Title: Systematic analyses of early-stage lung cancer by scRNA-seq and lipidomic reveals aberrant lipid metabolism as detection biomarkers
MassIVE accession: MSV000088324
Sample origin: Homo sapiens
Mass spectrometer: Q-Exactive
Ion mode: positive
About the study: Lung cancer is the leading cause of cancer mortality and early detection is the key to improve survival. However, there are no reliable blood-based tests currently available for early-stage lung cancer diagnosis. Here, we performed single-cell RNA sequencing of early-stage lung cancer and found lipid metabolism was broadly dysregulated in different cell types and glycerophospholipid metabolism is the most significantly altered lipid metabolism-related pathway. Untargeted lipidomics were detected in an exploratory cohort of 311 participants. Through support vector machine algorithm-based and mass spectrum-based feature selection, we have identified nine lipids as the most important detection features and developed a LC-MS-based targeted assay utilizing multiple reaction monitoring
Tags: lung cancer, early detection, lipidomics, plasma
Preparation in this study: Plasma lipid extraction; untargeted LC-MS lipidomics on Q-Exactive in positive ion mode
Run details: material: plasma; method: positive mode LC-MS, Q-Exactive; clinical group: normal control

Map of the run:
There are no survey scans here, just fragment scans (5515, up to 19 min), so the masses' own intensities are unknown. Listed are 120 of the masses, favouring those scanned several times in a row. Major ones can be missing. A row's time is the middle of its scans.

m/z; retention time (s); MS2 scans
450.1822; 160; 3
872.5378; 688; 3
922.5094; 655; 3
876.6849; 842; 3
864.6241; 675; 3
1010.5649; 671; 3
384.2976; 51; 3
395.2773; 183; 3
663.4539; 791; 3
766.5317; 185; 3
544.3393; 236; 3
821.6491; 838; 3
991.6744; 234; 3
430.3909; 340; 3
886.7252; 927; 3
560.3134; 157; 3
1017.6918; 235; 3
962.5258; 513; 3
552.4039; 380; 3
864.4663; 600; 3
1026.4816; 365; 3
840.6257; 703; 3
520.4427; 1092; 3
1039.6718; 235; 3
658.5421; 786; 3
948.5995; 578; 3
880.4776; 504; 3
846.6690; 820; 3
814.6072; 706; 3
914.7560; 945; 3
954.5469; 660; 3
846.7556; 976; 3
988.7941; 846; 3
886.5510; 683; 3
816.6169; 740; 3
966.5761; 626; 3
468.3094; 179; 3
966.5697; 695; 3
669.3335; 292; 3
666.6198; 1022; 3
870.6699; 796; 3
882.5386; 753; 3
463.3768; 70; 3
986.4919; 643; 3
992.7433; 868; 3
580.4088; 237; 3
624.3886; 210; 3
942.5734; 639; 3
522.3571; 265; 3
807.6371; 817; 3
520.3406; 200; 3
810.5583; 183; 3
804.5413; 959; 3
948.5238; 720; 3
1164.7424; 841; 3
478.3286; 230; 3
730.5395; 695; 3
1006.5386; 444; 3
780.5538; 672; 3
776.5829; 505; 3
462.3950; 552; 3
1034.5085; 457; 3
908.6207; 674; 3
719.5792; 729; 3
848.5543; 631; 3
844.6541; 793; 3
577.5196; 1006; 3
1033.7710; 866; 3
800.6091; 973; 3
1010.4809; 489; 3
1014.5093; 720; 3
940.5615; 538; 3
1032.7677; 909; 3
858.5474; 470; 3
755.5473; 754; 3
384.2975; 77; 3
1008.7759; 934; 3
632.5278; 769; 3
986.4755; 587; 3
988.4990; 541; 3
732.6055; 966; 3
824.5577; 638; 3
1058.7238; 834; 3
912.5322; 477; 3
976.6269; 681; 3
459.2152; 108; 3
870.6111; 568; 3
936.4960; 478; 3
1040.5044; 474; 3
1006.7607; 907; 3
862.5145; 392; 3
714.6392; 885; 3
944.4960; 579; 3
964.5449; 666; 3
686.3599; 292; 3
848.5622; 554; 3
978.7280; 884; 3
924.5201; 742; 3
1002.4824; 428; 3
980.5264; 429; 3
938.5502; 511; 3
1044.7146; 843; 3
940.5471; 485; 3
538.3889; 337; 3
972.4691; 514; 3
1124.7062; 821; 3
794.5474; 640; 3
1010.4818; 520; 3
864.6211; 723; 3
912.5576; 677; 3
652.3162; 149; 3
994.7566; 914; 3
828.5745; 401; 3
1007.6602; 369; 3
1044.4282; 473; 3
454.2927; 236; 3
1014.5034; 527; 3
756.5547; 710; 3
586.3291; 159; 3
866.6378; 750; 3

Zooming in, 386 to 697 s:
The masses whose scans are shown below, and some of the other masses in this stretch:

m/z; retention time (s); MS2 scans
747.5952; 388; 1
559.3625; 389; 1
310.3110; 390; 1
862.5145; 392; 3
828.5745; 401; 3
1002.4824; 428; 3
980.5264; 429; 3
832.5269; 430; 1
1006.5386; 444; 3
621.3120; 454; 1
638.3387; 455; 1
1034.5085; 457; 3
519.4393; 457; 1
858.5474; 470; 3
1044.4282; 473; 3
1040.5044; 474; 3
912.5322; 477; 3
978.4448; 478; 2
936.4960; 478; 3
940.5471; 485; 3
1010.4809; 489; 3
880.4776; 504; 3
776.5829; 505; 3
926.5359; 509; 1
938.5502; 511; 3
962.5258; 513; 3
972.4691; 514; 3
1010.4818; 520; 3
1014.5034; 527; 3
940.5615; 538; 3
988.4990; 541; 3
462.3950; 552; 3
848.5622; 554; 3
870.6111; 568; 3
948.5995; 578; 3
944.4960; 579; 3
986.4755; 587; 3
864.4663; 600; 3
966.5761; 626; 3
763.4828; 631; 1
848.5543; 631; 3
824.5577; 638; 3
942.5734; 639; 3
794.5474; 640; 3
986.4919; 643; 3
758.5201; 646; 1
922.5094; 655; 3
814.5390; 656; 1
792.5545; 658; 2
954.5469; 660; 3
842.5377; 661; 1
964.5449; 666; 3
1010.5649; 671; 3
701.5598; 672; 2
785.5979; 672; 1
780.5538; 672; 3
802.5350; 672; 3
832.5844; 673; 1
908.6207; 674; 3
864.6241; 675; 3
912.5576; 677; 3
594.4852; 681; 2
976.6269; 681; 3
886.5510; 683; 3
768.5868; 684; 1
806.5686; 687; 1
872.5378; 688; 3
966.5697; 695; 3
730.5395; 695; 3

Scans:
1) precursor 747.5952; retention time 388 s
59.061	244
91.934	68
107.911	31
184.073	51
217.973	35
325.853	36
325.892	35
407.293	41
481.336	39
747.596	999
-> Tentative composition C42H84O8P+. This scan alone may not settle the call.

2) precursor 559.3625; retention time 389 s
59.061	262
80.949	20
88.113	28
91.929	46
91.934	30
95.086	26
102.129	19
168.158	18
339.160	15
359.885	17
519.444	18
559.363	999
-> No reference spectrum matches. No formula scored well. By mass alone: 102.129 C6H16N+, 95.086 C7H11+, 88.113 C5H14N+, 59.061 C2H7N2+.

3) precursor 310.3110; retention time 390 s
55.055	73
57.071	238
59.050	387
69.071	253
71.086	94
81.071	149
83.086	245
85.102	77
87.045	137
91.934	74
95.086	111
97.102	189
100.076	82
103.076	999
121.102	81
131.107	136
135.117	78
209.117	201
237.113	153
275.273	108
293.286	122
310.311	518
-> Ion formula C20H40NO+; adduct and structure open.

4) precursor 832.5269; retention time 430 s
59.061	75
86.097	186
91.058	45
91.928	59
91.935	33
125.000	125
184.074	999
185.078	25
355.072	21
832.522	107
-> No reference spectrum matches. No formula scored well. By mass alone: 86.097 C5H12N+, 59.061 C2H7N2+.

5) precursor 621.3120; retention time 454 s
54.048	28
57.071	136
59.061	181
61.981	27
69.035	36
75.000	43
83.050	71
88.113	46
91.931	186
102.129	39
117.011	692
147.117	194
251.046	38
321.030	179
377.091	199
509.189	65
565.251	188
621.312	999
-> Tentative composition C33H51O7P2+. This scan alone may not settle the call. Estimated probability 0.71.
Annotated peaks: 57.071 = C4H9+; 69.035 = C4H5O+; 83.050 = C5H7O+; 147.117 = C11H15+; 251.046 = C5H17O7P2+; 321.030 = C11H15O7P2+; 377.091 = C15H23O7P2+; 509.189 = C25H35O7P2+; 565.251 = C29H43O7P2+ (loss of C4H8); 621.312 = precursor
Structure candidates for C33H50O7P2 [M+H]+, most likely first: CC(C)(C)c1ccc(OP2OCC3(CO2)COP(=O)(Oc2ccc(C(C)(C)C)cc2C(C)(C)C)OC3)c(C(C)(C)C)c1: 24%; CC(C)(C)c1ccc(OP2(=O)OCC3(CO2)COP(=O)(c2ccc(C(C)(C)C)cc2C(C)(C)C)OC3)c(C(C)(C)C)c1 (in silico): 3%; not listed: 73%

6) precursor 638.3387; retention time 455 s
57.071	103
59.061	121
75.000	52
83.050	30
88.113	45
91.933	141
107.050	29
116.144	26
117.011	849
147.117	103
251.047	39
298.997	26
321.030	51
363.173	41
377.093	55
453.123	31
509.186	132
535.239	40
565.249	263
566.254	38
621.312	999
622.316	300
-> Tentative composition C33H54NO7P2+. This ion alone may not settle the call. Estimated probability 0.51.
Annotated peaks: 57.071 = C4H9+; 147.117 = C11H15+; 321.030 = C11H15O7P2+; 377.093 = C15H23O7P2+; 509.186 = C25H35O7P2+; 535.239 = C28H41O6P2+; 565.249 = C29H43O7P2+ (loss of C4H11N); 621.312 = C33H51O7P2+ (loss of NH3)

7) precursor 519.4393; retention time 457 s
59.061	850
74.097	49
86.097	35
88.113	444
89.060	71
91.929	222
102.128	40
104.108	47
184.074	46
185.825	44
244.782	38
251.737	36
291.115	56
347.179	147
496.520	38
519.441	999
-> Ion formula C31H60NaO4+; adduct and structure open. This ion alone may not settle the call. Some main peaks are unassigned, so the spectrum may be mixed.

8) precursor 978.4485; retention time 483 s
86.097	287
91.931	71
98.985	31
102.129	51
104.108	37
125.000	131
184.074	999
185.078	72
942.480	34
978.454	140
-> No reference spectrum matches. No formula scored well. By mass alone: 102.129 C6H16N+, 86.097 C5H12N+.

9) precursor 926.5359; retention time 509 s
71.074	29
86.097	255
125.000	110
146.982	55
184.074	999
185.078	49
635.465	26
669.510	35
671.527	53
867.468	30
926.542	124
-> Tentative composition C50H82KNO10P+. Estimated probability 0.50.
Annotated peaks: 86.097 = C5H12N+; 926.542 = precursor

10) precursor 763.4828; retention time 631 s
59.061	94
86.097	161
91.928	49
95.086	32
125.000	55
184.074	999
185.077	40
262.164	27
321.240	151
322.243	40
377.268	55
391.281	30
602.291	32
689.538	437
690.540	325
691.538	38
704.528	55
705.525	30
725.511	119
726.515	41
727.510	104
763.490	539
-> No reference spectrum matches. No formula scored well. Precursor loses HCl to 727.510. By mass alone: 86.097 C5H12N+, 59.061 C2H7N2+.

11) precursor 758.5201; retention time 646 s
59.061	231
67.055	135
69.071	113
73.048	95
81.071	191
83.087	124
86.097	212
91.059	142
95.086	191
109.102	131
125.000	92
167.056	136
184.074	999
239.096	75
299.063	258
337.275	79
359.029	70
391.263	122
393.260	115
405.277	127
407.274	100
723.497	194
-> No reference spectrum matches. No formula scored well. By mass alone: 109.102 C8H13+, 95.086 C7H11+, 86.097 C5H12N+, 83.087 C6H11+, 81.071 C6H9+, 69.071 C5H9+, 67.055 C5H7+, 59.061 C2H7N2+.

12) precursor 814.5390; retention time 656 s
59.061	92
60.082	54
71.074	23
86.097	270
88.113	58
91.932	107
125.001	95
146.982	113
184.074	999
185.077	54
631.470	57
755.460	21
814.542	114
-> Tentative composition C45H78NNaO8P+. Estimated probability 0.67. Class: Glycerophospholipids.
Annotated peaks: 60.082 = C3H10N+; 86.097 = C5H12N+; 88.113 = C5H14N+; 146.982 = C2H5NaO4P+; 814.542 = precursor

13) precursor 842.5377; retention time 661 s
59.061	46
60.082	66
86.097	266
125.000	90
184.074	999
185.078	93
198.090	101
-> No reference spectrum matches. No formula scored well. By mass alone: 86.097 C5H12N+, 60.082 C3H10N+.

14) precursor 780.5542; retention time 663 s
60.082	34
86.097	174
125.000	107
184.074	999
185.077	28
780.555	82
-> Fragments are those of a phosphatidylcholine. Mass fits PC 36:5, C44H78NO8P, as [M+H]+.
Annotated peaks: 86.097 = C5H12N+; 125.000 = C2H6O4P+; 780.555 = precursor

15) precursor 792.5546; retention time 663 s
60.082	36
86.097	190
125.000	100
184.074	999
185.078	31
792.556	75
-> Ion formula C45H79NO8P+; adduct and structure open. Estimated probability 0.99. Class: Glycerophospholipids.
Annotated peaks: 86.097 = C5H12N+; 125.000 = C2H6O4P+; 792.556 = precursor

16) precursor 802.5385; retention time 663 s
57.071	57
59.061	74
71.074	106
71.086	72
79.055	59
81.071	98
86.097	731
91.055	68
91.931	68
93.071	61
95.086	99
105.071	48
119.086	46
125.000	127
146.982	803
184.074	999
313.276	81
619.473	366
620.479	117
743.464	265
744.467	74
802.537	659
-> Elutes with scan 14, and the two masses fit one molecule, C44H78NO8P, as [M+H]+ there and [M+Na]+ here. That would make the ion C44H78NNaO8P+.
Annotated peaks: 57.071 = C4H9+; 71.086 = C5H11+; 79.055 = C6H7+; 81.071 = C6H9+; 86.097 = C5H12N+; 91.055 = C7H7+; 93.071 = C7H9+; 95.086 = C7H11+; 105.071 = C8H9+; 119.086 = C9H11+; 146.982 = C2H5NaO4P+; 313.276 = C19H37O3+; 743.464 = C41H69NaO8P+ (loss of C3H9N); 802.537 = precursor

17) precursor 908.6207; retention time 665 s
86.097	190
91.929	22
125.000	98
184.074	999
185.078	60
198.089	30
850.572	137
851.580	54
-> Level 3: PC 46:11 | C54H86NO8P | [M+H]+.
Annotated peaks: 86.097 = C5H12N+; 125.000 = C2H6O4P+

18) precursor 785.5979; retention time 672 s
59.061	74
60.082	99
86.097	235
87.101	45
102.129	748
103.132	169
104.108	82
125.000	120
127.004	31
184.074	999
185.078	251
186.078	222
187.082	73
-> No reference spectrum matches. No formula scored well. By mass alone: 104.108 C5H14NO+, 102.129 C6H16N+, 86.097 C5H12N+, 60.082 C3H10N+, 59.061 C2H7N2+.

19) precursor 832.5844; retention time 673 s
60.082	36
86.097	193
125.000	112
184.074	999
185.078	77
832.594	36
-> Fragments are those of a phosphatidylcholine. Mass fits PC 40:7, C48H82NO8P, as [M+H]+. Sum composition; the individual chains are not resolved.
Annotated peaks: 86.097 = C5H12N+; 125.000 = C2H6O4P+; 832.594 = precursor

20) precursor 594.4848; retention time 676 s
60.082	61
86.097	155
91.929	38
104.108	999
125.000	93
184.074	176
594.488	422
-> Ion formula C32H69NO6P+; adduct and structure open. Estimated probability 1.00. Class: Glycerophospholipids.
Annotated peaks: 60.082 = C3H10N+; 86.097 = C5H12N+; 104.108 = C5H14NO+; 125.000 = C2H6O4P+; 594.488 = precursor

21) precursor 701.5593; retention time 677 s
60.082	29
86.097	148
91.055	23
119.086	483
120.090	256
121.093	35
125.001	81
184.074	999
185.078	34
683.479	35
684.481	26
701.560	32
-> Level 3: SM 34:2;O2 | C39H77N2O6P | [M+H]+. Sum composition; the individual chains are not resolved.
Annotated peaks: 86.097 = C5H12N+; 119.086 = C9H11+; 125.001 = C2H6O4P+; 701.560 = precursor

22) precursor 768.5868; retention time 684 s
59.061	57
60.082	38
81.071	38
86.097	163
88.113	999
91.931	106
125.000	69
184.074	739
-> Level 3: PC O-36:4 | C44H82NO7P | [M+H]+.
Annotated peaks: 86.097 = C5H12N+; 88.113 = C5H14N+; 125.000 = C2H6O4P+

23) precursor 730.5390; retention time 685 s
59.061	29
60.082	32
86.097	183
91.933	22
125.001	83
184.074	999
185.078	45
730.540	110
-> Fragments are those of a phosphatidylcholine. Mass fits PC 32:2, C40H76NO8P, as [M+H]+. Only the total of carbons and double bonds is known.
Annotated peaks: 86.097 = C5H12N+; 125.001 = C2H6O4P+; 730.540 = precursor

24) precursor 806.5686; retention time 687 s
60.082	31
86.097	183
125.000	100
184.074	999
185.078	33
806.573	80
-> Fragments are those of a phosphatidylcholine. Mass fits PC 38:6, C46H80NO8P, as [M+H]+. Only the total of carbons and double bonds is known.
Annotated peaks: 86.097 = C5H12N+; 125.000 = C2H6O4P+; 806.573 = precursor

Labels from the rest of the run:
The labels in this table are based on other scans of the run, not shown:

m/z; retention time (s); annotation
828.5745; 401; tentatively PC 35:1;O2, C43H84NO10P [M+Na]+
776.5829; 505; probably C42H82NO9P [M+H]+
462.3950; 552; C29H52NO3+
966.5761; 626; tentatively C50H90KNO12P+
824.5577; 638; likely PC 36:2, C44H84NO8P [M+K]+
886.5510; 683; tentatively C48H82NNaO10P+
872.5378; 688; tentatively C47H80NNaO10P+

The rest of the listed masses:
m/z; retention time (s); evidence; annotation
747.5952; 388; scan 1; tentatively C42H84O8P+
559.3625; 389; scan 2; no label
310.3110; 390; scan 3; probably C20H40NO+
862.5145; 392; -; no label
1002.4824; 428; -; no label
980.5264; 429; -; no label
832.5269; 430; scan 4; no label
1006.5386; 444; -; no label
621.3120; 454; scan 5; tentatively C33H51O7P2+
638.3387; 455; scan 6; tentatively C33H54NO7P2+
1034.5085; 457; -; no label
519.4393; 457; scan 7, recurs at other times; probably C31H60NaO4+ (the spectrum may be mixed) (perhaps background, or a peak's tail)
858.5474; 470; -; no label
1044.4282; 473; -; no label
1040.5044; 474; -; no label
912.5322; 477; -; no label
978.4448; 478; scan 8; no label
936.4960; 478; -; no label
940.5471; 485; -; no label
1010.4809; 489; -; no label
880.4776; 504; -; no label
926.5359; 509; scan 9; tentatively C50H82KNO10P+
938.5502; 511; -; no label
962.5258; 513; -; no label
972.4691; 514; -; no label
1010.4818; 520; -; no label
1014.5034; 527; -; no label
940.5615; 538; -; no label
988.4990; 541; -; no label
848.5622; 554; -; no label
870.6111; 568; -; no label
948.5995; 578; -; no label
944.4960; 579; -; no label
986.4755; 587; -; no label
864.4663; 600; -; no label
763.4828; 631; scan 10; no label
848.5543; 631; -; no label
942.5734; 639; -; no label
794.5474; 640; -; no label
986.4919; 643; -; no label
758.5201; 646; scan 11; no label
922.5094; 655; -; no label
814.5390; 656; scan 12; tentatively C45H78NNaO8P+
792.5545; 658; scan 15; C45H79NO8P+
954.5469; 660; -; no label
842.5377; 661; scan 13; no label
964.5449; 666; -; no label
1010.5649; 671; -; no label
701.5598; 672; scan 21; SM 34:2;O2, C39H77N2O6P [M+H]+
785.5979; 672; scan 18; no label
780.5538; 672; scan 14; PC 36:5, C44H78NO8P [M+H]+
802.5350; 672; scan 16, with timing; probably [M+Na]+ of the molecule that gives 780.5538 (PC 36:5)
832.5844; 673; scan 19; PC 40:7, C48H82NO8P [M+H]+
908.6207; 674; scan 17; PC 46:11, C54H86NO8P [M+H]+
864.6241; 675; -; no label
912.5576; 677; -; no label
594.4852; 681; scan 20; C32H69NO6P+
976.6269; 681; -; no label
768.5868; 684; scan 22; PC O-36:4, C44H82NO7P [M+H]+
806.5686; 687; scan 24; PC 38:6, C46H80NO8P [M+H]+
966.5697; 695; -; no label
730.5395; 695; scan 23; PC 32:2, C40H76NO8P [M+H]+

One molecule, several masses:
- At 672 s, 2 masses probably come from one molecule, PC 36:5 (C44H78NO8P): 780.5538 [M+H]+ and 802.5350 [M+Na]+.